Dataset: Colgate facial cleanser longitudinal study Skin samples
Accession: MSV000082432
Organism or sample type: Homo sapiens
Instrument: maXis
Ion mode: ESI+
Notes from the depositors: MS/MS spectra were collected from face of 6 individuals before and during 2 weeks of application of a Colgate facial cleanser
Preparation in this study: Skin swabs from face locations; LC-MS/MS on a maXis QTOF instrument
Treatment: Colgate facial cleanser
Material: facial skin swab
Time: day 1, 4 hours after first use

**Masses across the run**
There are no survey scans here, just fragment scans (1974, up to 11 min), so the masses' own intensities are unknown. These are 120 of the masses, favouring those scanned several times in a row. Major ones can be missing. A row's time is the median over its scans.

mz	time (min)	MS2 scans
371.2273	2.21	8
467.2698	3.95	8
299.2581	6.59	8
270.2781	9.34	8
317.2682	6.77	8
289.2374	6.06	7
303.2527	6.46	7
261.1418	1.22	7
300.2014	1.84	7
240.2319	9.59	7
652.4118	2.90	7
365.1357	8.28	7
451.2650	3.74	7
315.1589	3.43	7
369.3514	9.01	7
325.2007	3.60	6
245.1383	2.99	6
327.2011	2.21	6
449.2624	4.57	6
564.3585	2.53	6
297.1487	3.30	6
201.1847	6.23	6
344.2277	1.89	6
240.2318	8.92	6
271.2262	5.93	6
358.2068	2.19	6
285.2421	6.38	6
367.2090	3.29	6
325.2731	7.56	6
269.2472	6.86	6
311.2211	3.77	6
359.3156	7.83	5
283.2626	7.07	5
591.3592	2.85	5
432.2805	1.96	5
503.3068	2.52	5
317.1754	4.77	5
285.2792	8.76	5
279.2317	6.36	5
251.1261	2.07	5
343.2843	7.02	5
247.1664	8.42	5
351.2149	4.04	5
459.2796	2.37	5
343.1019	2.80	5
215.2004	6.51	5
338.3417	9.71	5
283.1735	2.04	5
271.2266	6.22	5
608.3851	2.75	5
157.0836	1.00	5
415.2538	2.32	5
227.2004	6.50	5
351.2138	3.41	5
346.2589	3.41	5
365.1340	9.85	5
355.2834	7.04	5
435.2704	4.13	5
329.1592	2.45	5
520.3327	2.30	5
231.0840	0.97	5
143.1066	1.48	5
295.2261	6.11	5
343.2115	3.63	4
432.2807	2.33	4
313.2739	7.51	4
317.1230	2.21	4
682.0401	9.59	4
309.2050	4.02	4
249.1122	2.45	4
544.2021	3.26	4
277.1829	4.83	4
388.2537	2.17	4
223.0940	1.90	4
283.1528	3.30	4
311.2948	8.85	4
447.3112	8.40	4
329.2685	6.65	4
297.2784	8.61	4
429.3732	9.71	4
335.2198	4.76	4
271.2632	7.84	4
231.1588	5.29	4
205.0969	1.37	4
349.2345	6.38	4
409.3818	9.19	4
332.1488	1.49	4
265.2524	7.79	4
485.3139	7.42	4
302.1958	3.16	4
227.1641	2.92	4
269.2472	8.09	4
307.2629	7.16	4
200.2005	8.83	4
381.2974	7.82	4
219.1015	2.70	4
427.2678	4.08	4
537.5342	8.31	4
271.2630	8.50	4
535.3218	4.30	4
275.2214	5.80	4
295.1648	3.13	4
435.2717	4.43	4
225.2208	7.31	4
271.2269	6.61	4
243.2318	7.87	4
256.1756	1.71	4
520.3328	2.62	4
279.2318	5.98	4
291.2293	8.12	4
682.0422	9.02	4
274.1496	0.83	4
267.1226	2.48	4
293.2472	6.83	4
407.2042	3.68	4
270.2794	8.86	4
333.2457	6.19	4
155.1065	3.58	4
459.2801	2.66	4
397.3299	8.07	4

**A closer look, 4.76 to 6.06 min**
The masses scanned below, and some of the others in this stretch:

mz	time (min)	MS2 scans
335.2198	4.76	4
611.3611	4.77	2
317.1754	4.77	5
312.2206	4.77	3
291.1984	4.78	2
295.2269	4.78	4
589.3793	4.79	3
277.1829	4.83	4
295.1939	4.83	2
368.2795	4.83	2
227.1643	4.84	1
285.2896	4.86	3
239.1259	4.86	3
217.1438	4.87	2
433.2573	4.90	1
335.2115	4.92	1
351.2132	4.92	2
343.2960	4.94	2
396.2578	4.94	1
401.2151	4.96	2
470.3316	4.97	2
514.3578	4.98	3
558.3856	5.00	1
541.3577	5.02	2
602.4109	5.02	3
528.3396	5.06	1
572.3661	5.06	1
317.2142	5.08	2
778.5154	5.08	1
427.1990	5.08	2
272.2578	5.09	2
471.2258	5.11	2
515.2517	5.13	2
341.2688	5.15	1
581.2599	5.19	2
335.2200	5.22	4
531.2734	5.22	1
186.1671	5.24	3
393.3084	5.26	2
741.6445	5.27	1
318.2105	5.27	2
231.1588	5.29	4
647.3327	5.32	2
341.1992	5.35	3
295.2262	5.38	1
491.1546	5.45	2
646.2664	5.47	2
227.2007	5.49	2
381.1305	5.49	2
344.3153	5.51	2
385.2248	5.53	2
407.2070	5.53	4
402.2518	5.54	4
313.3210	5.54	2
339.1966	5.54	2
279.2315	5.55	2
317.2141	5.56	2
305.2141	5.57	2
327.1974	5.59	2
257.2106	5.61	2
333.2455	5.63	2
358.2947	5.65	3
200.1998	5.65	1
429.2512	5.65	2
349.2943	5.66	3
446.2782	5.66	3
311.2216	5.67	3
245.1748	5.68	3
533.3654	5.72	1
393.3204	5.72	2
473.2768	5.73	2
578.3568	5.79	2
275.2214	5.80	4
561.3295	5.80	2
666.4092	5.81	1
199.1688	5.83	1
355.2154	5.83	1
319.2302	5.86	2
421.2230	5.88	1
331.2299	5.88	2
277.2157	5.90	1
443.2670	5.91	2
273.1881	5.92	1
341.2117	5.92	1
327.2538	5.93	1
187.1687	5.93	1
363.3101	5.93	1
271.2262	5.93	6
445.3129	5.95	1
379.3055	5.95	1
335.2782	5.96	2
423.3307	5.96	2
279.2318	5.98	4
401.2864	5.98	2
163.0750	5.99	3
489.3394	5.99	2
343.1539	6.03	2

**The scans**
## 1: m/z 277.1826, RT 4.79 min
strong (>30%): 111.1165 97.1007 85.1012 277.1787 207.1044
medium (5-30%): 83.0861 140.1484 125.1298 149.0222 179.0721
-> Tentative composition C14H29O3S+. Confidence 0.58.
Peaks:
- 207.1044 C9H19O3S+ (loss of C5H10)
- 179.0721 C7H15O3S+ (loss of C7H14)
- 111.1165 C8H15+ (loss of C6H14O3S)
- 97.1007 C7H13+ (loss of C7H16O3S)
- 85.1012 C6H13+ (loss of C8H16O3S)
- 83.0861 C6H11+ (loss of C8H18O3S)

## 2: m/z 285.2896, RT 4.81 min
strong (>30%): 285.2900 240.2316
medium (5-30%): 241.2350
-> Likely N-[3-(Dimethylamino)propyl]dodecanamide, CCCCCCCCCCCC(=O)NCCCN(C)C or a close isomer (C17H36N2O, [M+H]+). Confidence 0.90. Likely class: Fatty Acyls.
Peaks:
- 285.2900 C17H37N2O+ (precursor)
- 240.2316 C15H30NO+ (loss of C2H7N)

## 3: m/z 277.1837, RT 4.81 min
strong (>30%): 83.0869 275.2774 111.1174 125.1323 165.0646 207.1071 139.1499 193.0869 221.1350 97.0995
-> Tentative composition C14H29O3S+. A better scan would help confirm this. Some main peaks are unassigned, so the spectrum may be mixed.

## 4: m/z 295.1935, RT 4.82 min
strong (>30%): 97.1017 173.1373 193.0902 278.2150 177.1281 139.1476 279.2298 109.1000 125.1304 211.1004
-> Tentative composition C14H31O4S+.

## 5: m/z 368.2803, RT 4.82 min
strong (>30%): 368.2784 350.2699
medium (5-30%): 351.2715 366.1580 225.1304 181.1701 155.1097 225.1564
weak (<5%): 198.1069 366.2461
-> Tentative composition C21H38NO4+. Confidence 0.82.
Peaks:
- 350.2699 C21H36NO3+ (loss of H2O)

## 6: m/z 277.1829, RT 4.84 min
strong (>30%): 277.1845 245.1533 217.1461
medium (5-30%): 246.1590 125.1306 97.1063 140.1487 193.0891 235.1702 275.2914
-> Tentative composition C14H29O3S+. A better scan would help confirm this. Some main peaks are unassigned, so the spectrum may be mixed.

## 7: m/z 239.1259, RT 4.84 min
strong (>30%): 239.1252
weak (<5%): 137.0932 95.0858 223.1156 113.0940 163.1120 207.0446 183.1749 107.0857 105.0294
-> Tentative composition C11H20NaO4+. A better scan would help confirm this.

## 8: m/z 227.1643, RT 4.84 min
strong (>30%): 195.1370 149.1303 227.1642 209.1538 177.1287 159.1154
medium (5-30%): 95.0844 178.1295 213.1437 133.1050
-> C13H23O3+; most likely C13H22O3 as [M+H]+. No structure assigned.

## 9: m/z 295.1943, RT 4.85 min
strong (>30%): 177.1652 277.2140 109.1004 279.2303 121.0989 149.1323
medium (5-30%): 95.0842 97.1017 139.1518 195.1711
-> Tentative composition C14H31O4S+. A better scan would help confirm this. Some main peaks are unassigned, so the spectrum may be mixed.

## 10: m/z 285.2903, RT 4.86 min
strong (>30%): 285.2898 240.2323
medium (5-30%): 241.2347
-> Likely N-[3-(Dimethylamino)propyl]dodecanamide, CCCCCCCCCCCC(=O)NCCCN(C)C or a close isomer (C17H36N2O, [M+H]+). Confidence 0.90. Likely class: Fatty Acyls.
Peaks:
- 285.2898 C17H37N2O+ (precursor)
- 240.2323 C15H30NO+ (loss of C2H7N)

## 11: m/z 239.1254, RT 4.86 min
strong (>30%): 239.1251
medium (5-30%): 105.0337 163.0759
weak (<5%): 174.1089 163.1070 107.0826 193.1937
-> Tentative composition C11H20NaO4+. A better scan would help confirm this.

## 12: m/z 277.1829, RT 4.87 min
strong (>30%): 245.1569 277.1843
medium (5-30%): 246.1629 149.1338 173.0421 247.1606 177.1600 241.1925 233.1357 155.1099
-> Tentative composition C14H29O3S+. A better scan would help confirm this. Confidence 0.89.
Peaks:
- 277.1843 C14H29O3S+ (precursor)
- 245.1569 C13H25O2S+ (loss of CH4O)

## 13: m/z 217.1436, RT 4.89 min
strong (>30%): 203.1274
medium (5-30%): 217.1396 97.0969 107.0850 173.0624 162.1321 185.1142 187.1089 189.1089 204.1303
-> C11H21O4+; most likely C11H20O4 as [M+H]+. No structure assigned. A better scan would help confirm this. Confidence 0.93.
Peaks:
- 203.1274 C10H19O4+ (loss of CH2)
- 107.0850 C8H11+
Chance of each structure for C11H20O4 [M+H]+:
- Dimethyl azelate, COC(=O)CCCCCCCC(=O)OC, p=37%
- Undecanedioic acid, O=C(O)CCCCCCCCCC(=O)O, p=5%
- 10-Methoxy-10-oxodecanoic acid, COC(=O)CCCCCCCCC(=O)O, p=4%
- other, p=54%

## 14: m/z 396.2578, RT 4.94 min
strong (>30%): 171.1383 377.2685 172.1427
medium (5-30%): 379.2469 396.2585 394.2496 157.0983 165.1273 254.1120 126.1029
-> Tentative composition C18H38NO8+. This ion alone may not settle the call.

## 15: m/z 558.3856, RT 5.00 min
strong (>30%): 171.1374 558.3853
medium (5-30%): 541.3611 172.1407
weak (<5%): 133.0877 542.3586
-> [M+NH4]+ of C26H52O11, probably CCCCCCCC(=O)OCCOCCOCCOCCOCCOCCOCCOCCOCCO. Confidence 0.73. Likely class: Fatty Acyls.
Peaks:
- 558.3853 C26H56NO11+ (precursor)
- 541.3611 C26H53O11+ (loss of NH3)
- 171.1374 C10H19O2+
Chance of each structure for C26H52O11 [M+NH4]+:
- CCCCCCCC(=O)OCCOCCOCCOCCOCCOCCOCCOCCOCCO, p=73%
- CCCCC(CC)C(=O)OCCOCCOCCOCCOCCOCCOCCOCCOCCO, p=5%
- other, p=22%

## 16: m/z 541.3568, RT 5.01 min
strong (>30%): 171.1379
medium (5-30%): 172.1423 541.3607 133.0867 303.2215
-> Appears at about the same time as scan 15, and the two masses fit one molecule, C26H52O11, as [M+NH4]+ there and [M+H]+ here. That would make the ion C26H53O11+.
Peaks:
- 541.3607 C26H53O11+ (precursor)
- 171.1379 C10H19O2+
- 133.0867 C6H13O3+

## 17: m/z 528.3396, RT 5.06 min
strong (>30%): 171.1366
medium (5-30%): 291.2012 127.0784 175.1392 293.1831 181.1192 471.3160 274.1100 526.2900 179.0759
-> No formula scored well. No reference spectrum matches.

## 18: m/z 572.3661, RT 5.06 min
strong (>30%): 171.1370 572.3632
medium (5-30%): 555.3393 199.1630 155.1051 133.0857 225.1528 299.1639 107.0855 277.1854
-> Neutral losses: NH3 to 555.3393. Low-mass fragments fit 107.0855 C8H11+. No formula scored well. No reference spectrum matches.

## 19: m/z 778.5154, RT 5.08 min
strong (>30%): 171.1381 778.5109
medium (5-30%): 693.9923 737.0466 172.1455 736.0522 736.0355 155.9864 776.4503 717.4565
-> Ion formula C36H76NO16+; adduct and structure open. This ion alone may not settle the call. Confidence 0.92.
Peaks:
- 778.5109 C36H76NO16+ (precursor)
- 717.4565 C34H69O15+ (loss of C2H7NO)
- 171.1381 C10H19O2+

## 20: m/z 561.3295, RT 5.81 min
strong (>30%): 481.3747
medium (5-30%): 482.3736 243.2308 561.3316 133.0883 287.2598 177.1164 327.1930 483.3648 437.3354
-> Tentatively CCCCCCCCCCCOCCOCCOCCOCCOCCOCCOCCOS(=O)(=O)O or a related isomer (C25H52O11S, [M+H]+). Confidence 0.69. Likely class: Organic sulfuric acids and derivatives. A better scan would help confirm this.
Peaks:
- 561.3316 C25H53O11S+ (precursor)
- 481.3747 C25H53O8+ (loss of SO3)
- 287.2598 C17H35O3+
- 243.2308 C15H31O2+

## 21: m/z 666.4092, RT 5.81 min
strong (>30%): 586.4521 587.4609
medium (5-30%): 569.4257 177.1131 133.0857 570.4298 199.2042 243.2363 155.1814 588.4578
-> C29H64NO13S+; most likely C29H60O13S as [M+NH4]+. No structure assigned.

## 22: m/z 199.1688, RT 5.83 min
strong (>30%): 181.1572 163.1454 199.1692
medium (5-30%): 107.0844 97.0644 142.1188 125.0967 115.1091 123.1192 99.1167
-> C12H23O2+; most likely C12H22O2 as [M+H]+. No structure assigned. Confidence 0.89. Likely class: Lactones.
Peaks:
- 199.1692 C12H23O2+ (precursor)
- 181.1572 C12H21O+ (loss of H2O)
- 125.0967 C8H13O+ (loss of C4H10O)
- 107.0844 C8H11+
- 99.1167 C7H15+ (loss of C5H8O2)
- 97.0644 C6H9O+ (loss of C6H14O)

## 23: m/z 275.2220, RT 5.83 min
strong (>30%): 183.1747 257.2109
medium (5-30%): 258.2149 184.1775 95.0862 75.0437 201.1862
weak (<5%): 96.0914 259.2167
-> [M+H]+ of MG 12:0, C15H30O4. Confidence 0.91.
Peaks:
- 257.2109 C15H29O3+ (loss of H2O)
- 201.1862 C12H25O2+ (loss of C3H6O2)
- 183.1747 C12H23O+ (loss of C3H8O3)
- 95.0862 C7H11+
- 75.0437 C3H7O2+

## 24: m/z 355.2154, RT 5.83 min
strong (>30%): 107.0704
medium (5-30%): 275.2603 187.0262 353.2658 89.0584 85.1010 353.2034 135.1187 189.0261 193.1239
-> Tentative composition C16H35O6S+. Confidence 0.58.
Peaks:
- 193.1239 C9H21O2S+ (loss of C7H14O4)
- 187.0262 C4H11O6S+ (loss of C12H24)
- 107.0704 C4H11O3+
- 89.0584 C4H9O2+
- 85.1010 C6H13+
Chance of each structure for C16H34O6S [M+H]+:
- 2-(2-dodecoxyethoxy)ethyl hydrogen sulfate, CCCCCCCCCCCCOCCOCCOS(=O)(=O)O, p=44%
- other, p=56%

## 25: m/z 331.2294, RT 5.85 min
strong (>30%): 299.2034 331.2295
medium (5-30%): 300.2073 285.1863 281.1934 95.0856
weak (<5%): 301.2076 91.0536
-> C18H35O3S+; most likely C18H34O3S as [M+H]+. No structure assigned. Confidence 0.82.
Peaks:
- 331.2295 C18H35O3S+ (precursor)
- 299.2034 C17H31O2S+ (loss of CH4O)
- 285.1863 C16H29O2S+ (loss of C2H6O)
- 281.1934 C17H29OS+
- 95.0856 C7H11+
- 91.0536 C7H7+

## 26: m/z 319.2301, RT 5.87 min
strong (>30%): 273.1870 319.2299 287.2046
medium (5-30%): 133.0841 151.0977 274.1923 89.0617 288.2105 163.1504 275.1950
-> Tentative composition C17H35O3S+. This spectrum alone may not be enough to confirm it. Confidence 0.58.
Peaks:
- 319.2299 C17H35O3S+ (precursor)
- 287.2046 C16H31O2S+ (loss of CH4O)
- 273.1870 C15H29O2S+ (loss of C2H6O)

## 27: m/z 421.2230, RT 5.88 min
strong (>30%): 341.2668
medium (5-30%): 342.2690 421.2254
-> Likely 2-[2-(2-dodecoxyethoxy)ethoxy]ethyl hydrogen sulfate, CCCCCCCCCCCCOCCOCCOCCOS(=O)(=O)O or a close isomer (C18H38O7S, [M+Na]+). Confidence 0.70.
Peaks:
- 421.2254 C18H38NaO7S+ (precursor)
- 341.2668 C18H38NaO4+ (loss of SO3)

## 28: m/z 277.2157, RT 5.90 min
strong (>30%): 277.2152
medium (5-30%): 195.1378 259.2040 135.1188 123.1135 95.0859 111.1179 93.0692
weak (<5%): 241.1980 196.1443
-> Ion formula C18H29O2+; adduct and structure open.

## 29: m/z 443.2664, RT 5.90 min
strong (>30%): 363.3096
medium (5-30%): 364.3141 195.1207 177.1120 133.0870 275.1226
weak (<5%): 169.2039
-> Tentatively CCCCCCCCCCCCOCCOCCOCCOCCOS(=O)(=O)O or a related isomer (C20H42O8S, [M+H]+). A better scan would help confirm this. Confidence 0.53.
Peaks:
- 363.3096 C20H43O5+ (loss of SO3)
- 195.1207 C12H19S+
- 177.1120 C8H17O4+
- 133.0870 C6H13O3+

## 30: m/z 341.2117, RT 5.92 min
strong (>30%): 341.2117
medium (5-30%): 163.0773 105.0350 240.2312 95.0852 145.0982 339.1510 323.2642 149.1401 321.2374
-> Tentative composition C22H29O3+. A better scan would help confirm this.

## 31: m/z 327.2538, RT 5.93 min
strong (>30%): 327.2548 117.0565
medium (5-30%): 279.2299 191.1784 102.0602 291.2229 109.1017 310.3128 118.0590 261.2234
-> Ion formula C19H35O4+; adduct and structure open. A better scan would help confirm this.

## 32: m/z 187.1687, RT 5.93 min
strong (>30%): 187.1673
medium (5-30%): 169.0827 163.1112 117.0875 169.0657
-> Tentative composition C11H23O2+.

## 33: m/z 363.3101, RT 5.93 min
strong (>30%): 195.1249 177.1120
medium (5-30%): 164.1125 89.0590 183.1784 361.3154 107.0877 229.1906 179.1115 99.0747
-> Low-mass fragments fit 89.0590 C4H9O2+. No formula scored well. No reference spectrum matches.

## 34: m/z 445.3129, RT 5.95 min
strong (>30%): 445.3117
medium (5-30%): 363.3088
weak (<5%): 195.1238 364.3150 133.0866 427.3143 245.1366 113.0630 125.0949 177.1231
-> C22H46NaO7+; most likely C22H46O7 as [M+Na]+. No structure assigned. This ion alone may not settle the call. Confidence 0.76.
Peaks:
- 445.3117 C22H46NaO7+ (precursor)
- 363.3088 C20H43O5+ (loss of C2H3NaO2)
- 245.1366 C10H22NaO5+
- 195.1238 C8H19O5+
- 133.0866 C6H13O3+
- 125.0949 C8H13O+

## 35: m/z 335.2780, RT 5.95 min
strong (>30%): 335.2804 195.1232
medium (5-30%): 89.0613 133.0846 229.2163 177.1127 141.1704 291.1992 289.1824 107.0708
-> Tentative composition C18H39O5+. Confidence 0.61. Likely class: Organooxygen compounds.
Peaks:
- 335.2804 C18H39O5+ (precursor)
- 229.2163 C14H29O2+ (loss of C4H10O3)
- 195.1232 C8H19O5+ (loss of C10H20)
- 107.0708 C4H11O3+
Chance of each structure for C18H38O5 [M+H]+:
- 2-[2-[2-(2-decoxyethoxy)ethoxy]ethoxy]ethanol, CCCCCCCCCCOCCOCCOCCOCCO, p=20%
- 2-[2-[2-[2-(2-methylnonoxy)ethoxy]ethoxy]ethoxy]ethanol, CCCCCCCC(C)COCCOCCOCCOCCO, p=5%
- 2-[2-[2-[2-(3-methylnonoxy)ethoxy]ethoxy]ethoxy]ethanol, CCCCCCC(C)CCOCCOCCOCCOCCO, p=3%
- other, p=72%

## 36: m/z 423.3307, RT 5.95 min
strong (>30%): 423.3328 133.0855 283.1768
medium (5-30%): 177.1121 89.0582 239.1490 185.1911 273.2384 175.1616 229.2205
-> Elutes with scan 34, and the two masses fit one molecule, C22H46O7, as [M+Na]+ there and [M+H]+ here. The ion is then C22H47O7+.
Peaks:
- 423.3328 C22H47O7+ (precursor)
- 283.1768 C12H27O7+ (loss of C10H20)
- 239.1490 C10H23O6+ (loss of C12H24O)
- 185.1911 C12H25O+
- 177.1121 C8H17O4+
- 133.0855 C6H13O3+
Chance of each structure for C22H46O7 [M+H]+:
- CCCCCCCCCCOCCOCCOCCOCCOCCOCCO, p=38%
- CCCCCC(CCCC)OCCOCCOCCOCCOCCOCCO, p=4%
- other, p=58%

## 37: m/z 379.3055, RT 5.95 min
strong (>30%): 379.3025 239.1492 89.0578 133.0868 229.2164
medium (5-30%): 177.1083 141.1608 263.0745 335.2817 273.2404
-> Ion formula C20H43O6+; adduct and structure open. A better scan would help confirm this.

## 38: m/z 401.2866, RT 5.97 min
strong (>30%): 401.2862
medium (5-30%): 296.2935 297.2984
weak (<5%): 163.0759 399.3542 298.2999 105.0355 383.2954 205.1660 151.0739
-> Tentative composition C20H42NaO6+. This ion alone may not settle the call.

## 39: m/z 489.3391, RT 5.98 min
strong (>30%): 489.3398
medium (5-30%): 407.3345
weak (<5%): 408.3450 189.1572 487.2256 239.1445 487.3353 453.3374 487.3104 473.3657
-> Tentative composition C24H50NaO8+. This ion alone may not settle the call.

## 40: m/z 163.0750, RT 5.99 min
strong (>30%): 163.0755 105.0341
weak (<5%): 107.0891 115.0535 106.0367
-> Ion formula C10H11O2+; adduct and structure open. Possibly formed in the source. Confidence 1.00.
Peaks:
- 163.0755 C10H11O2+ (precursor)
- 115.0535 C9H7+ (loss of CH4O2)
- 105.0341 C7H5O+ (loss of C3H6O)

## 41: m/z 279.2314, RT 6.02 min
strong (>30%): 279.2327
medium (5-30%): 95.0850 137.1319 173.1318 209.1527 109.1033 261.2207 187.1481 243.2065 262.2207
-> Ion formula C18H31O2+; adduct and structure open.

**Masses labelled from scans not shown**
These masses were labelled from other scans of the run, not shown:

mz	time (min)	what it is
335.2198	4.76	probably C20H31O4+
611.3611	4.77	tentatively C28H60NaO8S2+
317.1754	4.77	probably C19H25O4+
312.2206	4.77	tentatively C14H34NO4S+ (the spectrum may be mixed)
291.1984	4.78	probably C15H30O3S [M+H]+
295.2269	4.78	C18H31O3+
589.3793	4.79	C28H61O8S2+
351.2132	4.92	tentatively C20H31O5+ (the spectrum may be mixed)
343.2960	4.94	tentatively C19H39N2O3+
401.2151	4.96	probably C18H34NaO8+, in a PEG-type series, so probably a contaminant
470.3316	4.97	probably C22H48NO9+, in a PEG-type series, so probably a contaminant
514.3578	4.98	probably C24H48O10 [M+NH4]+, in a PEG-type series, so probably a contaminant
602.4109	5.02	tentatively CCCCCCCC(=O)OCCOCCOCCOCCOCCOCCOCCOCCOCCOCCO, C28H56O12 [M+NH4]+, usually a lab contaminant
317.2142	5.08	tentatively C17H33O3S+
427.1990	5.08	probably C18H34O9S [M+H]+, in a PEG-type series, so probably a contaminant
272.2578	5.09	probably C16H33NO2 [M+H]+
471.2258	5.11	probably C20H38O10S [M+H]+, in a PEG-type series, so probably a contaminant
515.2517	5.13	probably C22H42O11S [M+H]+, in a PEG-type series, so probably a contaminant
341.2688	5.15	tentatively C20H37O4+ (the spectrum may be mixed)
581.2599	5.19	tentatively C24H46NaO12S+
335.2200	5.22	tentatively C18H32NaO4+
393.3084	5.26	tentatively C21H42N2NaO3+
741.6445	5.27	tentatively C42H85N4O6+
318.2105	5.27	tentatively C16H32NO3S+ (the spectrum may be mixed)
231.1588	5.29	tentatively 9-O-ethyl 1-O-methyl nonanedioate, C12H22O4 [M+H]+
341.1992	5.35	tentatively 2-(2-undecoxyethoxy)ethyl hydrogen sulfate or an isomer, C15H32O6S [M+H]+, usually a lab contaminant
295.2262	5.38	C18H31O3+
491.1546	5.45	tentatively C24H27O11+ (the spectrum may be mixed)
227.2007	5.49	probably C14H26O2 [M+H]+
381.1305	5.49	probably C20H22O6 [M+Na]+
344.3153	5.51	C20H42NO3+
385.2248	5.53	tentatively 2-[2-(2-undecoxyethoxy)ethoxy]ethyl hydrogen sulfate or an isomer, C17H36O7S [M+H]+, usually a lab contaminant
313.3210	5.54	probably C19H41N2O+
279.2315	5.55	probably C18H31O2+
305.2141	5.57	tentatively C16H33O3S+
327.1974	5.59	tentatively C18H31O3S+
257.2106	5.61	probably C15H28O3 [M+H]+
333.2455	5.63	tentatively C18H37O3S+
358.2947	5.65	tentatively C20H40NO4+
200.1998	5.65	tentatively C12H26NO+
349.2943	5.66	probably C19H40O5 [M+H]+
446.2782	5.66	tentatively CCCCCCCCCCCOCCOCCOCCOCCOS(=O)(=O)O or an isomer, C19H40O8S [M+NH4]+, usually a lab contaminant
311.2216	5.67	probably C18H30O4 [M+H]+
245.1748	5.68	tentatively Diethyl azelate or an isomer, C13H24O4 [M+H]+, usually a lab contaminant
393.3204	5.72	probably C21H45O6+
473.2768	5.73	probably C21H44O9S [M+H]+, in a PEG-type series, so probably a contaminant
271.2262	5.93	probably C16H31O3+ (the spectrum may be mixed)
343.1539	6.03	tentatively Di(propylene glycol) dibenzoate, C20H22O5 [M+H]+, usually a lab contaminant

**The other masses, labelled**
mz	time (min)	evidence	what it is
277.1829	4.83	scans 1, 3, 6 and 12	tentatively C14H29O3S+
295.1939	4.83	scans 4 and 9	tentatively C14H31O4S+
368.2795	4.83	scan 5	tentatively C21H38NO4+
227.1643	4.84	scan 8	probably C13H22O3 [M+H]+
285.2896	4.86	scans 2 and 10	likely N-[3-(Dimethylamino)propyl]dodecanamide or an isomer, C17H36N2O [M+H]+, usually a lab contaminant
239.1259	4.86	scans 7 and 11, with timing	probably [M+Na]+ of the molecule that gives 217.1438 (C11H20O4)
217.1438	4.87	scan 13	probably C11H20O4 [M+H]+
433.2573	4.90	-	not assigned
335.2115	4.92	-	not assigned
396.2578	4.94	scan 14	tentatively C18H38NO8+
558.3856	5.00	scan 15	likely CCCCCCCC(=O)OCCOCCOCCOCCOCCOCCOCCOCCOCCO, C26H52O11 [M+NH4]+, usually a lab contaminant
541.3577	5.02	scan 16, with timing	probably [M+H]+ of the molecule that gives 558.3856 (likely CCCCCCCC(=O)OCCOCCOCCOCCOCCOCCOCCOCCOCCO), usually a lab contaminant
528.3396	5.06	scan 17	not assigned
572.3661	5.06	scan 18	not assigned
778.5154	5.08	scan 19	probably C36H76NO16+
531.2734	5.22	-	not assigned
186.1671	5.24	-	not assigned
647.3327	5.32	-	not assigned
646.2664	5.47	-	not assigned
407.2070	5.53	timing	probably [M+Na]+ of the molecule that gives 385.2248 (C17H36O7S), usually a lab contaminant
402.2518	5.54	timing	probably [M+NH4]+ of the molecule that gives 385.2248 (C17H36O7S), usually a lab contaminant
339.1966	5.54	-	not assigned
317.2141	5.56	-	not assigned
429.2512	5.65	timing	probably [M+H]+ of the molecule that gives 446.2782 (tentatively CCCCCCCCCCCOCCOCCOCCOCCOS(=O)(=O)O or an isomer), usually a lab contaminant
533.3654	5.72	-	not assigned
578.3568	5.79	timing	probably [M+NH4]+ of the molecule that gives 561.3295 (tentatively CCCCCCCCCCCOCCOCCOCCOCCOCCOCCOCCOS(=O)(=O)O or an isomer), usually a lab contaminant
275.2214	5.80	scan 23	MG 12:0, C15H30O4 [M+H]+
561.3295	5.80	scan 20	tentatively CCCCCCCCCCCOCCOCCOCCOCCOCCOCCOCCOS(=O)(=O)O or an isomer, C25H52O11S [M+H]+, usually a lab contaminant
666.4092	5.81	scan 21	probably C29H60O13S [M+NH4]+
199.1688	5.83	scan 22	probably C12H22O2 [M+H]+
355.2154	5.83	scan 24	tentatively C16H35O6S+
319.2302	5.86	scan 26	tentatively C17H35O3S+
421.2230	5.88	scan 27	likely 2-[2-(2-dodecoxyethoxy)ethoxy]ethyl hydrogen sulfate or an isomer, C18H38O7S [M+Na]+, usually a lab contaminant
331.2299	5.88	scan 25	probably C18H34O3S [M+H]+
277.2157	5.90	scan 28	probably C18H29O2+
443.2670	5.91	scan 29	tentatively CCCCCCCCCCCCOCCOCCOCCOCCOS(=O)(=O)O or an isomer, C20H42O8S [M+H]+, usually a lab contaminant
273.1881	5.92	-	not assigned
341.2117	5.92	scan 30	tentatively C22H29O3+
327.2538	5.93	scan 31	probably C19H35O4+
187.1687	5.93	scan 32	tentatively C11H23O2+
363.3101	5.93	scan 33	not assigned
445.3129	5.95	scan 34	probably C22H46O7 [M+Na]+
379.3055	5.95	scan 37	probably C20H43O6+
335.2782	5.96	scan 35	tentatively C18H39O5+
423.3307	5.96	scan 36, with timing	probably [M+H]+ of the molecule that gives 445.3129 (C22H46O7)
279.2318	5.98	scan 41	probably C18H31O2+
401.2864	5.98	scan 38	tentatively C20H42NaO6+
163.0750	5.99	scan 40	C10H11O2+
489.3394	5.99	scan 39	tentatively C24H50NaO8+

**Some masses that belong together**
- At 4.87 min, 2 masses probably come from one molecule, C11H20O4: 217.1438 [M+H]+ and 239.1259 [M+Na]+.
- At 5.00 min, 2 masses probably come from one molecule, likely CCCCCCCC(=O)OCCOCCOCCOCCOCCOCCOCCOCCOCCO (C26H52O11), usually a lab contaminant: 558.3856 [M+NH4]+ and 541.3577 [M+H]+.
- At 5.53 min, 3 masses probably come from one molecule, tentatively 2-[2-(2-undecoxyethoxy)ethoxy]ethyl hydrogen sulfate or an isomer (C17H36O7S), usually a lab contaminant: 385.2248 [M+H]+, 407.2070 [M+Na]+ and 402.2518 [M+NH4]+.
- At 5.66 min, 2 masses probably come from one molecule, tentatively CCCCCCCCCCCOCCOCCOCCOCCOS(=O)(=O)O or an isomer (C19H40O8S), usually a lab contaminant: 446.2782 [M+NH4]+ and 429.2512 [M+H]+.
- At 5.80 min, 2 masses probably come from one molecule, tentatively CCCCCCCCCCCOCCOCCOCCOCCOCCOCCOCCOS(=O)(=O)O or an isomer (C25H52O11S), usually a lab contaminant: 561.3295 [M+H]+ and 578.3568 [M+NH4]+.
- At 5.95 min, 2 masses probably come from one molecule, C22H46O7: 445.3129 [M+Na]+ and 423.3307 [M+H]+.